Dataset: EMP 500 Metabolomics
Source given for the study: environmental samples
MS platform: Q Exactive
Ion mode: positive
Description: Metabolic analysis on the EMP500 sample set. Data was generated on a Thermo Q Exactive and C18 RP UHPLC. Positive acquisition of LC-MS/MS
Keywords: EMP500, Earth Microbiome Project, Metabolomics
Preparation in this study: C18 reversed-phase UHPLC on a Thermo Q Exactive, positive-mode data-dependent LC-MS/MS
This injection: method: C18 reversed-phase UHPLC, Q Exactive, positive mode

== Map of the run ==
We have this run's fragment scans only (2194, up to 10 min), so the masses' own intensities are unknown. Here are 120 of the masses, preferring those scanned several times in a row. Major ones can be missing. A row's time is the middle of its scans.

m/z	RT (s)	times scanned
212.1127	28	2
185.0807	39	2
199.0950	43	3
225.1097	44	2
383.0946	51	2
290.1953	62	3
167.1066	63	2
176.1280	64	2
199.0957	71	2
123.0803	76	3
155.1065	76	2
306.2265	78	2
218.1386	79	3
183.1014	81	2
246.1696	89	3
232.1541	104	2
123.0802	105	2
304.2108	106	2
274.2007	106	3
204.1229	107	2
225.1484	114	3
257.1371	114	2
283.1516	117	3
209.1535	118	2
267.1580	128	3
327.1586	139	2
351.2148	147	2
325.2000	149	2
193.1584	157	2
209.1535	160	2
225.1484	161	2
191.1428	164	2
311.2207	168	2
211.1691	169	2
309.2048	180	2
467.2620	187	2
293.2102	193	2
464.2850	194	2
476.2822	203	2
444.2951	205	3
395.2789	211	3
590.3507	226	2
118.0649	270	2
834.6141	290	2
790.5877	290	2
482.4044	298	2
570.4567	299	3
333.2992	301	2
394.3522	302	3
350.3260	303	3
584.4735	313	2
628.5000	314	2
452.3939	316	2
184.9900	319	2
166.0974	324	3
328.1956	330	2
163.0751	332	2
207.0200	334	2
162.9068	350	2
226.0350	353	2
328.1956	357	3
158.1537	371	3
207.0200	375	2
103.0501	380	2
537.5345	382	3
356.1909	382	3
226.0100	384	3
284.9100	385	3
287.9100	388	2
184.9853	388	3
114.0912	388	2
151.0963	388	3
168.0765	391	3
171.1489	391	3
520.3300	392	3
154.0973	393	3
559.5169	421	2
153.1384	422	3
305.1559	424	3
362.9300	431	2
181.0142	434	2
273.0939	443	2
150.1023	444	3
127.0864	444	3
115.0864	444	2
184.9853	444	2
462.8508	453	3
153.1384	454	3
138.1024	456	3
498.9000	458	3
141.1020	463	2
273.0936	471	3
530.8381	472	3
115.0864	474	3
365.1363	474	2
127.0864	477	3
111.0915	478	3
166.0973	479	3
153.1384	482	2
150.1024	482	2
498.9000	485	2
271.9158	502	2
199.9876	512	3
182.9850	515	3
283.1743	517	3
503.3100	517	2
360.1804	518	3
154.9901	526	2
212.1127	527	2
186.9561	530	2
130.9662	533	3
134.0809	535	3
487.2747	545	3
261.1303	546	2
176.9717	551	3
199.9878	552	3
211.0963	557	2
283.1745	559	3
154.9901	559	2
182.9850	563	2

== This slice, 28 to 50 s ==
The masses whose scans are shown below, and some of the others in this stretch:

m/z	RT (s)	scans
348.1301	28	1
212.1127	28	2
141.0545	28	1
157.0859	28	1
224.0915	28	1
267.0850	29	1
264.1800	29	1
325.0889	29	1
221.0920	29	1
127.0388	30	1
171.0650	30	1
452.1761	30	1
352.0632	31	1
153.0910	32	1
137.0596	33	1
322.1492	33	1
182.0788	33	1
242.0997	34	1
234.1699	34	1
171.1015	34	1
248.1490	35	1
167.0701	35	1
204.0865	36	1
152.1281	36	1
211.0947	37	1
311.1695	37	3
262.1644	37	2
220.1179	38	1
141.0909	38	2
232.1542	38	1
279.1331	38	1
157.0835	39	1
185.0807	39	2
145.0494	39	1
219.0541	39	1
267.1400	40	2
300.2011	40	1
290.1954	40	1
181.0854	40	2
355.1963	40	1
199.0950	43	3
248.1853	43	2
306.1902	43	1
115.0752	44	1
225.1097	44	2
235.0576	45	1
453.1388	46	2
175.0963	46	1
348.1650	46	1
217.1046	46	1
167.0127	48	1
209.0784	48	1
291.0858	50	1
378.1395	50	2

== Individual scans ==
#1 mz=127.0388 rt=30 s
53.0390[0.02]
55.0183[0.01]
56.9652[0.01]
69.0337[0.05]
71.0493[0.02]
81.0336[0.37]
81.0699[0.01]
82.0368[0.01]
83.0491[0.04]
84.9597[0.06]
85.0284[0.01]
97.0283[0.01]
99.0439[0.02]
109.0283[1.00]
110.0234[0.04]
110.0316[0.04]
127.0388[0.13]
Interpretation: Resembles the [M+H]+ spectrum of a known compound (Cc1cc(O)c(C)o1, m/z 113.0597); the precursor differs by +O -H2. Formula C6H6O3, [M+H]+. Probably CH2 oxidized to a carbonyl; the site is not known. The formula is firmer than the structure.
Peak assignments:
127.0388 = C6H7O3+ precursor
109.0283 = C6H5O2+
99.0439 = C5H7O2+
85.0284 = C4H5O2+
81.0336 = C5H5O+
71.0493 = C4H7O+
69.0337 = C4H5O+
55.0183 = C3H3O+

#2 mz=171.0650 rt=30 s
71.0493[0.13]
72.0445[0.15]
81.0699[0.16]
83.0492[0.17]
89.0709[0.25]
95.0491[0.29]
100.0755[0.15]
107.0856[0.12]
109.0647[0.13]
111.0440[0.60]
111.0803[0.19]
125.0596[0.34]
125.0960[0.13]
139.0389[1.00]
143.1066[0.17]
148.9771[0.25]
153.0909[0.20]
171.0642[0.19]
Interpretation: Ion C8H11O4+, likely [M+H]+ of C8H10O4; structure open.
Peak assignments:
171.0642 = C8H11O4+ precursor
139.0389 = C7H7O3+
125.0596 = C7H9O2+
111.0440 = C6H7O2+
109.0647 = C7H9O+
95.0491 = C6H7O+
83.0492 = C5H7O+
81.0699 = C6H9+
71.0493 = C4H7O+

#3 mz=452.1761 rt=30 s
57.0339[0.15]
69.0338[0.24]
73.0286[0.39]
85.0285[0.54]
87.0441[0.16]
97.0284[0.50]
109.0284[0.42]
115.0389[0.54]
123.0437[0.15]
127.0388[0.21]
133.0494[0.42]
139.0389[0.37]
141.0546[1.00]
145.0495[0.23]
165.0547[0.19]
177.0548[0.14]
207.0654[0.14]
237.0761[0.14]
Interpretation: Ion C18H30NO12+, likely [M+NH4]+ of C18H26O12; structure open.
Peak assignments:
237.0761 = C12H13O5+
207.0654 = C11H11O4+
177.0548 = C10H9O3+
165.0547 = C9H9O3+
145.0495 = C6H9O4+
141.0546 = C7H9O3+
139.0389 = C7H7O3+
133.0494 = C5H9O4+
127.0388 = C6H7O3+
123.0437 = C7H7O2+
115.0389 = C5H7O3+
109.0284 = C6H5O2+
97.0284 = C5H5O2+
87.0441 = C4H7O2+
85.0285 = C4H5O2+
73.0286 = C3H5O2+
69.0338 = C4H5O+
57.0339 = C3H5O+

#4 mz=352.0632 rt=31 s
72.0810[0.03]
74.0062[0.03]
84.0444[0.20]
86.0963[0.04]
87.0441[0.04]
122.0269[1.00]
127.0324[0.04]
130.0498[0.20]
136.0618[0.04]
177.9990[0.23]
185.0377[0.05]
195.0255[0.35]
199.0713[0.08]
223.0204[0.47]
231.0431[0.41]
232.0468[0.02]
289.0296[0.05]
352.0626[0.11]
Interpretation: Composition C11H18N3O6S2+; not identified further. Class: Carboxylic acids and derivatives.
Peak assignments:
352.0626 = C11H18N3O6S2+ precursor
289.0296 = C10H13N2O4S2+
231.0431 = C8H11N2O4S+
223.0204 = C6H11N2O3S2+
199.0713 = C8H11N2O4+
195.0255 = C5H11N2O2S2+
185.0377 = C7H9N2O2S+
177.9990 = C5H8NO2S2+
130.0498 = C5H8NO3+
127.0324 = C5H7N2S+
122.0269 = C3H8NO2S+
87.0441 = C4H7O2+
84.0444 = C4H6NO+
Possible structures (probability):
NC(CCC(=O)NC(CSSCC(N)C(=O)O)C(=O)O)C(=O)O as [M+H-H2O]+ (0.19)
NC(CCC(=O)NC1CSSCC(C(=O)O)NC1=O)C(=O)O as [M+H]+ (0.08)
none of these (0.73)

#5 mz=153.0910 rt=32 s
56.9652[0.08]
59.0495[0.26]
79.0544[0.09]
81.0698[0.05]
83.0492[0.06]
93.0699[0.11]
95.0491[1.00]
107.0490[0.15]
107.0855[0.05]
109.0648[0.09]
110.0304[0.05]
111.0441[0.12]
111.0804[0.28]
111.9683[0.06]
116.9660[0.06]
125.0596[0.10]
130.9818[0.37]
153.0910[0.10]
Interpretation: Composition C9H13O2+; not identified further.
Peak assignments:
153.0910 = C9H13O2+ precursor
125.0596 = C7H9O2+
111.0804 = C7H11O+
111.0441 = C6H7O2+
109.0648 = C7H9O+
107.0855 = C8H11+
107.0490 = C7H7O+
95.0491 = C6H7O+
93.0699 = C7H9+
83.0492 = C5H7O+
81.0698 = C6H9+
79.0544 = C6H7+
59.0495 = C3H7O+

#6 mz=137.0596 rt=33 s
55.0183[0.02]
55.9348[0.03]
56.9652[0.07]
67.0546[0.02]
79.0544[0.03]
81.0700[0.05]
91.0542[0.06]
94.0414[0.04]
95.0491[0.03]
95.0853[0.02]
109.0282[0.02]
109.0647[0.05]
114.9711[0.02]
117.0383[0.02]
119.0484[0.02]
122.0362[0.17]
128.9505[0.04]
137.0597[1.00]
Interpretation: Composition C8H9O2+; not identified further.
Peak assignments:
137.0597 = C8H9O2+ precursor
122.0362 = C7H6O2+•
119.0484 = C8H7O+
109.0647 = C7H9O+
109.0282 = C6H5O2+
95.0491 = C6H7O+
94.0414 = C6H6O+•
91.0542 = C7H7+
81.0700 = C6H9+
79.0544 = C6H7+
67.0546 = C5H7+
55.0183 = C3H3O+

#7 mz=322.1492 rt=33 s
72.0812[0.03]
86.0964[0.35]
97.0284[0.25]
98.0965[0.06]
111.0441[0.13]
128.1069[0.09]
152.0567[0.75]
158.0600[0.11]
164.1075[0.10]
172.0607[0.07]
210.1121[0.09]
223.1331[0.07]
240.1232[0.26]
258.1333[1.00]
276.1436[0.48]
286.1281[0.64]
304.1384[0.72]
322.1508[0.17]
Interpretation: Ion C13H24NO8+, likely [M+H]+ of C13H23NO8; structure open. Class: Carboxylic acids and derivatives.
Peak assignments:
322.1508 = C13H24NO8+ precursor
304.1384 = C13H22NO7+
286.1281 = C13H20NO6+
276.1436 = C12H22NO6+
258.1333 = C12H20NO5+
240.1232 = C12H18NO4+
210.1121 = C11H16NO3+
172.0607 = C7H10NO4+
164.1075 = C10H14NO+
158.0600 = C10H8NO+
128.1069 = C7H14NO+
111.0441 = C6H7O2+
98.0965 = C6H12N+
97.0284 = C5H5O2+
86.0964 = C5H12N+

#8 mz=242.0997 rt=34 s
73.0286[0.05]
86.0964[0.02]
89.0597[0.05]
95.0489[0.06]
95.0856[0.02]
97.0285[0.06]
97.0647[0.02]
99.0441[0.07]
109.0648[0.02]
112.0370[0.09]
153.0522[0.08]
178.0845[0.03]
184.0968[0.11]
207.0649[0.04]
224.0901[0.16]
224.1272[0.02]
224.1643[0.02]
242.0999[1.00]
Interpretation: [M+Na]+ of C9H17NO5; best candidate, uncertain: pantothenic acid, CC(C)(CO)C(O)C(=O)NCCC(=O)O.
Peak assignments:
242.0999 = C9H17NNaO5+ precursor
224.0901 = C9H15NNaO4+
184.0968 = C9H14NO3+
178.0845 = C8H13NNaO2+
153.0522 = C6H10NaO3+
112.0370 = C3H7NNaO2+
109.0648 = C7H9O+
99.0441 = C5H7O2+
97.0647 = C6H9O+
97.0285 = C5H5O2+
95.0856 = C7H11+
95.0489 = C6H7O+
89.0597 = C4H9O2+
86.0964 = C5H12N+
73.0286 = C3H5O2+
Possible structures for C9H17NO5 [M+Na]+ (probability):
pantothenic acid, CC(C)(CO)C(O)C(=O)NCCC(=O)O (0.58)
none of these (0.42)

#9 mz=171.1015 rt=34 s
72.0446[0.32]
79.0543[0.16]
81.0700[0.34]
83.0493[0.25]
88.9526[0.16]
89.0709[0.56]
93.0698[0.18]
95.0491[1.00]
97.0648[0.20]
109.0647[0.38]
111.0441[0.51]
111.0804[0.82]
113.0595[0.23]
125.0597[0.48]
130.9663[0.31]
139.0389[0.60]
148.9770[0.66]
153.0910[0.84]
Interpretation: Ion C9H15O3+, likely [M+H]+ of C9H14O3; structure open.
Peak assignments:
153.0910 = C9H13O2+
125.0597 = C7H9O2+
113.0595 = C6H9O2+
111.0804 = C7H11O+
111.0441 = C6H7O2+
109.0647 = C7H9O+
97.0648 = C6H9O+
95.0491 = C6H7O+
93.0698 = C7H9+
83.0493 = C5H7O+
81.0700 = C6H9+
79.0543 = C6H7+

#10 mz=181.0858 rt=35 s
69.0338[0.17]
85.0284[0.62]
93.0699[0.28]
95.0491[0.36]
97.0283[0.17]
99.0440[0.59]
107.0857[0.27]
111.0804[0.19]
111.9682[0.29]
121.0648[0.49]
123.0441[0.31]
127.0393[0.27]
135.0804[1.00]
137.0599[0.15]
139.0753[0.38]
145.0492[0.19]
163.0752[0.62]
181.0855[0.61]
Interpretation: Precursor ion composition C10H13O3+; no structure assigned.
Peak assignments:
181.0855 = C10H13O3+ precursor
163.0752 = C10H11O2+
139.0753 = C8H11O2+
137.0599 = C8H9O2+
135.0804 = C9H11O+
127.0393 = C6H7O3+
123.0441 = C7H7O2+
121.0648 = C8H9O+
111.0804 = C7H11O+
107.0857 = C8H11+
99.0440 = C5H7O2+
97.0283 = C5H5O2+
95.0491 = C6H7O+
93.0699 = C7H9+
85.0284 = C4H5O2+
69.0338 = C4H5O+

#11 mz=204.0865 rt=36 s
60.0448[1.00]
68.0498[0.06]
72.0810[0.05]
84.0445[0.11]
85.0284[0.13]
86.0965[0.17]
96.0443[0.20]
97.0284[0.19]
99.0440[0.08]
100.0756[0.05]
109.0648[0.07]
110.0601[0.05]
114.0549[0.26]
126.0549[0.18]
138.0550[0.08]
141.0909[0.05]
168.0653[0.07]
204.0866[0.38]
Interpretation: Composition C8H14NO5+; not identified further.
Peak assignments:
204.0866 = C8H14NO5+ precursor
168.0653 = C8H10NO3+
138.0550 = C7H8NO2+
126.0549 = C6H8NO2+
114.0549 = C5H8NO2+
110.0601 = C6H8NO+
109.0648 = C7H9O+
100.0756 = C5H10NO+
99.0440 = C5H7O2+
97.0284 = C5H5O2+
96.0443 = C5H6NO+
86.0965 = C5H12N+
85.0284 = C4H5O2+
84.0445 = C4H6NO+
72.0810 = C4H10N+
68.0498 = C4H6N+
60.0448 = C2H6NO+

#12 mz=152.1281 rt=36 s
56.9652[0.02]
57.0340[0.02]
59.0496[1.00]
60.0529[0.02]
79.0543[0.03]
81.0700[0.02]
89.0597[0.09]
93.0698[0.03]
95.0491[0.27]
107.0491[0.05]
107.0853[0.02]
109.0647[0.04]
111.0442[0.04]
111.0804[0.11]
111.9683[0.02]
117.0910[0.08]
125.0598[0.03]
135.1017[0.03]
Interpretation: Ion C6H18NO3+, likely [M+NH4]+ of C6H14O3; structure open. Class: Organooxygen compounds.
Peak assignments:
117.0910 = C6H13O2+
89.0597 = C4H9O2+
59.0496 = C3H7O+

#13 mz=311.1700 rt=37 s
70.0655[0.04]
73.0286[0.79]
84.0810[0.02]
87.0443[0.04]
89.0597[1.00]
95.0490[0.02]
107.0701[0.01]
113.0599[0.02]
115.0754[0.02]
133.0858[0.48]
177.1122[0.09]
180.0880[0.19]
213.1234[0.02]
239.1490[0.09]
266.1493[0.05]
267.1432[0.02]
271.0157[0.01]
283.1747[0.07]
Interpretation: Ion C13H27O8+, likely [M+H]+ of C13H26O8; structure open. Class: Carboxylic acids and derivatives.
Peak assignments:
283.1747 = C12H27O7+
239.1490 = C10H23O6+
177.1122 = C8H17O4+
133.0858 = C6H13O3+
89.0597 = C4H9O2+
87.0443 = C4H7O2+
73.0286 = C3H5O2+
Possible structures for C13H26O8 [M+H]+ (probability):
O=COCCOCCOCCOCCOCCOCCO (0.58)
O=C(O)CCOCCOCCOCCOCCOCCO (0.03)
none of these (0.39)

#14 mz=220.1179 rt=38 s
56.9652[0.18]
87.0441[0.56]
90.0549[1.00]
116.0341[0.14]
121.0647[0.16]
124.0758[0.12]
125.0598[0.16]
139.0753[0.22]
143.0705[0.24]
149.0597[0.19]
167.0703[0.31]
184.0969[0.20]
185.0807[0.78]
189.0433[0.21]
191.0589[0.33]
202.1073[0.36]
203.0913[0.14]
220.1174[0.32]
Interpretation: Comes out with scan 8, and the two masses fit one molecule, C9H17NO5, as [M+Na]+ there and [M+H]+ here. That would make the ion C9H18NO5+.
Peak assignments:
220.1174 = C9H18NO5+ precursor
203.0913 = C9H15O5+
202.1073 = C9H16NO4+
185.0807 = C9H13O4+
184.0969 = C9H14NO3+
167.0703 = C9H11O3+
149.0597 = C9H9O2+
143.0705 = C7H11O3+
139.0753 = C8H11O2+
125.0598 = C7H9O2+
124.0758 = C7H10NO+
121.0647 = C8H9O+
116.0341 = C4H6NO3+
90.0549 = C3H8NO2+
87.0441 = C4H7O2+
Possible structures for C9H17NO5 [M+H]+ (probability):
pantothenic acid, CC(C)(CO)C(O)C(=O)NCCC(=O)O (0.47)
CC(C)(CO)C(O)C(=O)OCCC(N)=O (0.03)
none of these (0.50)

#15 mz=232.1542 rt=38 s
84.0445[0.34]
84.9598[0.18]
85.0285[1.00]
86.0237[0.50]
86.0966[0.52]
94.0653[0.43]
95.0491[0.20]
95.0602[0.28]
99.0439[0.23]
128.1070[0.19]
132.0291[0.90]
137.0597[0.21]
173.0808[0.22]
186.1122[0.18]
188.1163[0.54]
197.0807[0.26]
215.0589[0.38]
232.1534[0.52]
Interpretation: Level 3: CAR 4:0 | C11H21NO4 | [M+H]+.
Peak assignments:
232.1534 = C11H22NO4+ precursor
186.1122 = C9H16NO3+
173.0808 = C8H13O4+
137.0597 = C8H9O2+
132.0291 = C4H6NO4+
128.1070 = C7H14NO+
99.0439 = C5H7O2+
95.0491 = C6H7O+
94.0653 = C6H8N+
86.0966 = C5H12N+
86.0237 = C3H4NO2+
85.0285 = C4H5O2+
84.0445 = C4H6NO+

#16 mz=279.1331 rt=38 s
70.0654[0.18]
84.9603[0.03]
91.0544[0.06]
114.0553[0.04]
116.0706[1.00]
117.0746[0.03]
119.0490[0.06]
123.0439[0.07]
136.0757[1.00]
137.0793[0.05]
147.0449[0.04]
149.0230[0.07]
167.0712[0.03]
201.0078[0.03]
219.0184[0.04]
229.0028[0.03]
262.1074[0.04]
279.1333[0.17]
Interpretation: Level 2: tyrosyl-proline | C14H18N2O4 | [M+H]+ | NC(Cc1ccc(O)cc1)C(=O)N1CCCC1C(=O)O. Class: Organic acids and derivatives > Carboxylic acids and derivatives.
Peak assignments:
279.1333 = C14H19N2O4+ precursor
262.1074 = C14H16NO4+
149.0230 = C8H5O3+
147.0449 = C9H7O2+
136.0757 = C8H10NO+ tyrosine immonium
119.0490 = C8H7O+
116.0706 = C5H10NO2+ (*N1CCCC1C(=O)O)
114.0553 = C5H8NO2+ (*N1CCCC1C(=O)O)
91.0544 = C7H7+ benzyl/tropylium
70.0654 = C4H8N+ pyrrolinium (proline/pyrrolidine immonium)

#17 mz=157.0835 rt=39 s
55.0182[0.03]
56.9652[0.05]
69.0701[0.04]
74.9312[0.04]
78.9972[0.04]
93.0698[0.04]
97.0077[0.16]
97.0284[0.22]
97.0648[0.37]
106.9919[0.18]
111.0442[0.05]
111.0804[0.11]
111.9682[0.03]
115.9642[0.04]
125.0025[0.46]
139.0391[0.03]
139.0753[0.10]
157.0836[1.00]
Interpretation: Appears at about the same time as scan 12, and the two masses fit one molecule, C6H14O3, as [M+NH4]+ there and [M+Na]+ here. So this ion is probably C6H14NaO3+.

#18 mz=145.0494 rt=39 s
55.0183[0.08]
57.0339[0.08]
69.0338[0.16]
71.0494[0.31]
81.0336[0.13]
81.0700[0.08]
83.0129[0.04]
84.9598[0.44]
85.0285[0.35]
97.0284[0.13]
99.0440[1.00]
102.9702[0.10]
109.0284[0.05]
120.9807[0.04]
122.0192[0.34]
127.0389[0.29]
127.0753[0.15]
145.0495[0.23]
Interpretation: Best ion formula, uncertain: C6H9O4+.
Peak assignments:
145.0495 = C6H9O4+ precursor
127.0389 = C6H7O3+
109.0284 = C6H5O2+
99.0440 = C5H7O2+
97.0284 = C5H5O2+
85.0285 = C4H5O2+
83.0129 = C4H3O2+
81.0336 = C5H5O+
71.0494 = C4H7O+
69.0338 = C4H5O+
57.0339 = C3H5O+
55.0183 = C3H3O+

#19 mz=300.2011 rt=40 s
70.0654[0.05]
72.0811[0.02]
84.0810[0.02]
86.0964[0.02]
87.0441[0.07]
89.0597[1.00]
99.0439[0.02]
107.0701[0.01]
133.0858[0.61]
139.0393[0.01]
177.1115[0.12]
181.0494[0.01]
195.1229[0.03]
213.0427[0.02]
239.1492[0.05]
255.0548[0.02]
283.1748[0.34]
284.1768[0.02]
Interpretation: Best structure, with high confidence: Hexaethylene glycol, OCCOCCOCCOCCOCCOCCO (C12H26O7, [M+NH4]+). Class: Organooxygen compounds.
Peak assignments:
283.1748 = C12H27O7+
239.1492 = C10H23O6+ (*OCCOCCOCCOCCOCCO)
133.0858 = C6H13O3+ (*CCOCCOCCO)
89.0597 = C4H9O2+ (*CCOCCO)
87.0441 = C4H7O2+
Possible structures for C12H26O7 [M+NH4]+ (probability):
Hexaethylene glycol, OCCOCCOCCOCCOCCOCCO (0.93)
none of these (0.07)

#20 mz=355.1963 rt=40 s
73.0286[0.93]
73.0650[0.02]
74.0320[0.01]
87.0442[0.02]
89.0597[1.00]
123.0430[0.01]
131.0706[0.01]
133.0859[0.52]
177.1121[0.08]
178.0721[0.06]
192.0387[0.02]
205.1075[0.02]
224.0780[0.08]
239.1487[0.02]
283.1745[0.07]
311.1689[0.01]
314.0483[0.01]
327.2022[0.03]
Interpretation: Ion C15H31O9+, likely [M+H]+ of C15H30O9; structure open. Class: Carboxylic acids and derivatives.
Peak assignments:
283.1745 = C12H27O7+
177.1121 = C8H17O4+
133.0859 = C6H13O3+
89.0597 = C4H9O2+
73.0286 = C3H5O2+
Possible structures for C15H30O9 [M+H]+ (probability):
O=COCCOCCOCCOCCOCCOCCOCCO (in silico) (0.22)
none of these (0.78)

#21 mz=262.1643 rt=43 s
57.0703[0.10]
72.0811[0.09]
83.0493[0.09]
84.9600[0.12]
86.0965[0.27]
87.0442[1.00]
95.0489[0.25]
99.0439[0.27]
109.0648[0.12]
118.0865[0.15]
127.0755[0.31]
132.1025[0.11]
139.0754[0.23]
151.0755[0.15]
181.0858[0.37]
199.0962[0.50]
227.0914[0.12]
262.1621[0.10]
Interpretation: Composition C12H24NO5+; not identified further.
Peak assignments:
262.1621 = C12H24NO5+ precursor
199.0962 = C10H15O4+
181.0858 = C10H13O3+
151.0755 = C9H11O2+
139.0754 = C8H11O2+
127.0755 = C7H11O2+
109.0648 = C7H9O+
99.0439 = C5H7O2+
95.0489 = C6H7O+
87.0442 = C4H7O2+
83.0493 = C5H7O+
57.0703 = C4H9+

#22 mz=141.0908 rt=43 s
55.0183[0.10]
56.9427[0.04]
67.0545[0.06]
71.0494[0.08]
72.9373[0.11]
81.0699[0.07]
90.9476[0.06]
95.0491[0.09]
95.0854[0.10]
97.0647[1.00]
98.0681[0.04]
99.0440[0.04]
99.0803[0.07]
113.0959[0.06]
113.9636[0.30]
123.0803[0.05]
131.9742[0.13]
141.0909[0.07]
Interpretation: Composition C8H13O2+; not identified further.
Peak assignments:
141.0909 = C8H13O2+ precursor
123.0803 = C8H11O+
113.0959 = C7H13O+
99.0803 = C6H11O+
97.0647 = C6H9O+
95.0854 = C7H11+
95.0491 = C6H7O+
81.0699 = C6H9+
71.0494 = C4H7O+
67.0545 = C5H7+
55.0183 = C3H3O+

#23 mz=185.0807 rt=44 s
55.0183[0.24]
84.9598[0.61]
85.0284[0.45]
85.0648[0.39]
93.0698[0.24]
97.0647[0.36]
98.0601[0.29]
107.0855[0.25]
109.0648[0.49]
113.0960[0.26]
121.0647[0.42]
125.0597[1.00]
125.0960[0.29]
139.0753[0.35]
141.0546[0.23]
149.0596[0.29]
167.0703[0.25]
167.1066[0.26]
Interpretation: Ion C9H13O4+, likely [M+H]+ of C9H12O4; structure open.
Peak assignments:
167.0703 = C9H11O3+
149.0596 = C9H9O2+
141.0546 = C7H9O3+
139.0753 = C8H11O2+
125.0597 = C7H9O2+
121.0647 = C8H9O+
113.0960 = C7H13O+
109.0648 = C7H9O+
107.0855 = C8H11+
97.0647 = C6H9O+
93.0698 = C7H9+
85.0648 = C5H9O+
85.0284 = C4H5O2+
55.0183 = C3H3O+

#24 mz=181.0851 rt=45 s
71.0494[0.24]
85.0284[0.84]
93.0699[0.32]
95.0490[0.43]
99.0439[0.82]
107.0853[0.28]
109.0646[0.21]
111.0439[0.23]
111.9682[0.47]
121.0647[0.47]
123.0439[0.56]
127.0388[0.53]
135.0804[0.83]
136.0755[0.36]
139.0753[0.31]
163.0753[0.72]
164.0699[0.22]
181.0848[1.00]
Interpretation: Tentative formulas, best first: C10H13O3+, score 0.87. The first would be C10H12O3 as [M+H]+. Under C10H13O3+: fragments: 163.0753 C10H11O2+, 139.0753 C8H11O2+, 135.0804 C9H11O+, 127.0388 C6H7O3+, 123.0439 C7H7O2+, 121.0647 C8H9O+, 111.0439 C6H7O2+, 109.0646 C7H9O+, 107.0853 C8H11+, 99.0439 C5H7O2+, 95.0490 C6H7O+, 93.0699 C7H9+, 85.0284 C4H5O2+, 71.0494 C4H7O+. Neutral losses: H2O to 163.0753, C2H2O to 139.0753, CH2O2 to 135.0804, C2H4O2 to 121.0647.

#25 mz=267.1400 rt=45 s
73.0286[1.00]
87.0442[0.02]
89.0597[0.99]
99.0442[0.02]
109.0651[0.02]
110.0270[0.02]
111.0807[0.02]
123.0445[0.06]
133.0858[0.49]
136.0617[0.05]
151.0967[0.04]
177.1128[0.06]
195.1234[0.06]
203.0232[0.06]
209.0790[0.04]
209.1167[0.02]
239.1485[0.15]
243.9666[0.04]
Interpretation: Fragments with one fitting formula: 136.0617 C5H6N5+, 123.0445 C7H7O2+, 89.0597 C4H9O2+, 73.0286 C3H5O2+. Commonly read as 89.0597 (polyethylene glycol unit), though other structures fit.

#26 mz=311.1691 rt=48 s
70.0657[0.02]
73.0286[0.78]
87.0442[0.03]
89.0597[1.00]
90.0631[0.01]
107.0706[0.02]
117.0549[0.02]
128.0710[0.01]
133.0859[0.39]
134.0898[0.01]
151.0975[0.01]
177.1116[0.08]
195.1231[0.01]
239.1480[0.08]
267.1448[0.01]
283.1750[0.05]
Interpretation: Ion C13H27O8+, likely [M+H]+ of C13H26O8; structure open. Class: Carboxylic acids and derivatives.
Peak assignments:
283.1750 = C12H27O7+
239.1480 = C10H23O6+
177.1116 = C8H17O4+
133.0859 = C6H13O3+
89.0597 = C4H9O2+
73.0286 = C3H5O2+
Possible structures for C13H26O8 [M+H]+ (probability):
O=COCCOCCOCCOCCOCCOCCO (0.58)
O=C(O)CCOCCOCCOCCOCCOCCO (0.03)
none of these (0.39)

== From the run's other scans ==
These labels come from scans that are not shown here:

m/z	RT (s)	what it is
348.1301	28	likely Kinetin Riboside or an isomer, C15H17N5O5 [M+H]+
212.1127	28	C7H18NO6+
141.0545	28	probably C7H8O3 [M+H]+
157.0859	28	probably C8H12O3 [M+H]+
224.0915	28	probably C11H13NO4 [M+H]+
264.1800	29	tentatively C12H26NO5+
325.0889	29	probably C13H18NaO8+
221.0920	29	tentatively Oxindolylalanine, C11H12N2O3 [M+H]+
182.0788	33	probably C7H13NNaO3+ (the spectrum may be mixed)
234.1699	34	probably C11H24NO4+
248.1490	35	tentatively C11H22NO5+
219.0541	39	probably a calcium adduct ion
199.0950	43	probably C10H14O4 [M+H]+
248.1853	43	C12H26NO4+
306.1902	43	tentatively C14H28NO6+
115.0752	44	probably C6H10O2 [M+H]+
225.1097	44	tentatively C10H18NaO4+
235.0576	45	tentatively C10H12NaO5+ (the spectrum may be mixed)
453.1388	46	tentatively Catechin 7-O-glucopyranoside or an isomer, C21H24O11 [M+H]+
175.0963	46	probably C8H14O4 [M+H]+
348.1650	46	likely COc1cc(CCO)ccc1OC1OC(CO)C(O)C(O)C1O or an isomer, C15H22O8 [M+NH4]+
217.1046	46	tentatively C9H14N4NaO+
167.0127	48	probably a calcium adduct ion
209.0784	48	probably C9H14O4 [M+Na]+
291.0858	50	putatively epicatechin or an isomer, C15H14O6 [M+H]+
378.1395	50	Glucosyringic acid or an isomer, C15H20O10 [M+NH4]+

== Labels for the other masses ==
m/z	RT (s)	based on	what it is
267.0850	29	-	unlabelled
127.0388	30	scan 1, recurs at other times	probably C6H6O3 [M+H]+ (perhaps background, or a peak's tail)
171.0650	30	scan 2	probably C8H10O4 [M+H]+
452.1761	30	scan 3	probably C18H26O12 [M+NH4]+
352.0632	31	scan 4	C11H18N3O6S2+
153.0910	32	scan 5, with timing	probably [M+H-H2O]+ of the molecule that gives 171.1015 (C9H14O3)
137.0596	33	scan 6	C8H9O2+
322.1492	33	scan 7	probably C13H23NO8 [M+H]+
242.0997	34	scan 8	tentatively pantothenic acid, C9H17NO5 [M+Na]+
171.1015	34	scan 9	probably C9H14O3 [M+H]+
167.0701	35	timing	probably [M+H-H2O]+ of the molecule that gives 185.0807 (C9H12O4)
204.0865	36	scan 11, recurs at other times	C8H14NO5+ (perhaps background, or a peak's tail)
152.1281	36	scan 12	probably C6H14O3 [M+NH4]+
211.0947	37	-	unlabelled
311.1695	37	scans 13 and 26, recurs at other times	probably C13H26O8 [M+H]+ (perhaps background, or a peak's tail)
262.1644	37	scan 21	C12H24NO5+
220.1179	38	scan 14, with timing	probably [M+H]+ of the molecule that gives 242.0997 (tentatively pantothenic acid)
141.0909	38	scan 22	C8H13O2+
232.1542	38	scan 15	CAR 4:0, C11H21NO4 [M+H]+
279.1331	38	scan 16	putatively tyrosyl-proline, C14H18N2O4 [M+H]+
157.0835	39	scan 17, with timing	probably [M+Na]+ of the molecule that gives 152.1281 (C6H14O3)
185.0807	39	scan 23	probably C9H12O4 [M+H]+
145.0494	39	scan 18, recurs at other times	tentatively C6H9O4+ (perhaps background, or a peak's tail)
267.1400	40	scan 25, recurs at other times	unlabelled (perhaps background, or a peak's tail)
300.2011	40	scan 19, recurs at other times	Hexaethylene glycol, C12H26O7 [M+NH4]+, usually a lab contaminant (perhaps background, or a peak's tail)
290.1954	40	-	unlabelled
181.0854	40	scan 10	C10H13O3+
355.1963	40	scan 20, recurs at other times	probably C15H30O9 [M+H]+ (perhaps background, or a peak's tail)

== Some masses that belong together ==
- At 34 s, 2 masses probably come from one molecule, tentatively pantothenic acid (C9H17NO5): 242.0997 [M+Na]+ and 220.1179 [M+H]+.
- At 34 s, 2 masses probably come from one molecule, C9H14O3: 171.1015 [M+H]+ and 153.0910 [M+H-H2O]+.
- At 36 s, 2 masses probably come from one molecule, C6H14O3: 152.1281 [M+NH4]+ and 157.0835 [M+Na]+.
- At 39 s, 2 masses probably come from one molecule, C9H12O4: 185.0807 [M+H]+ and 167.0701 [M+H-H2O]+.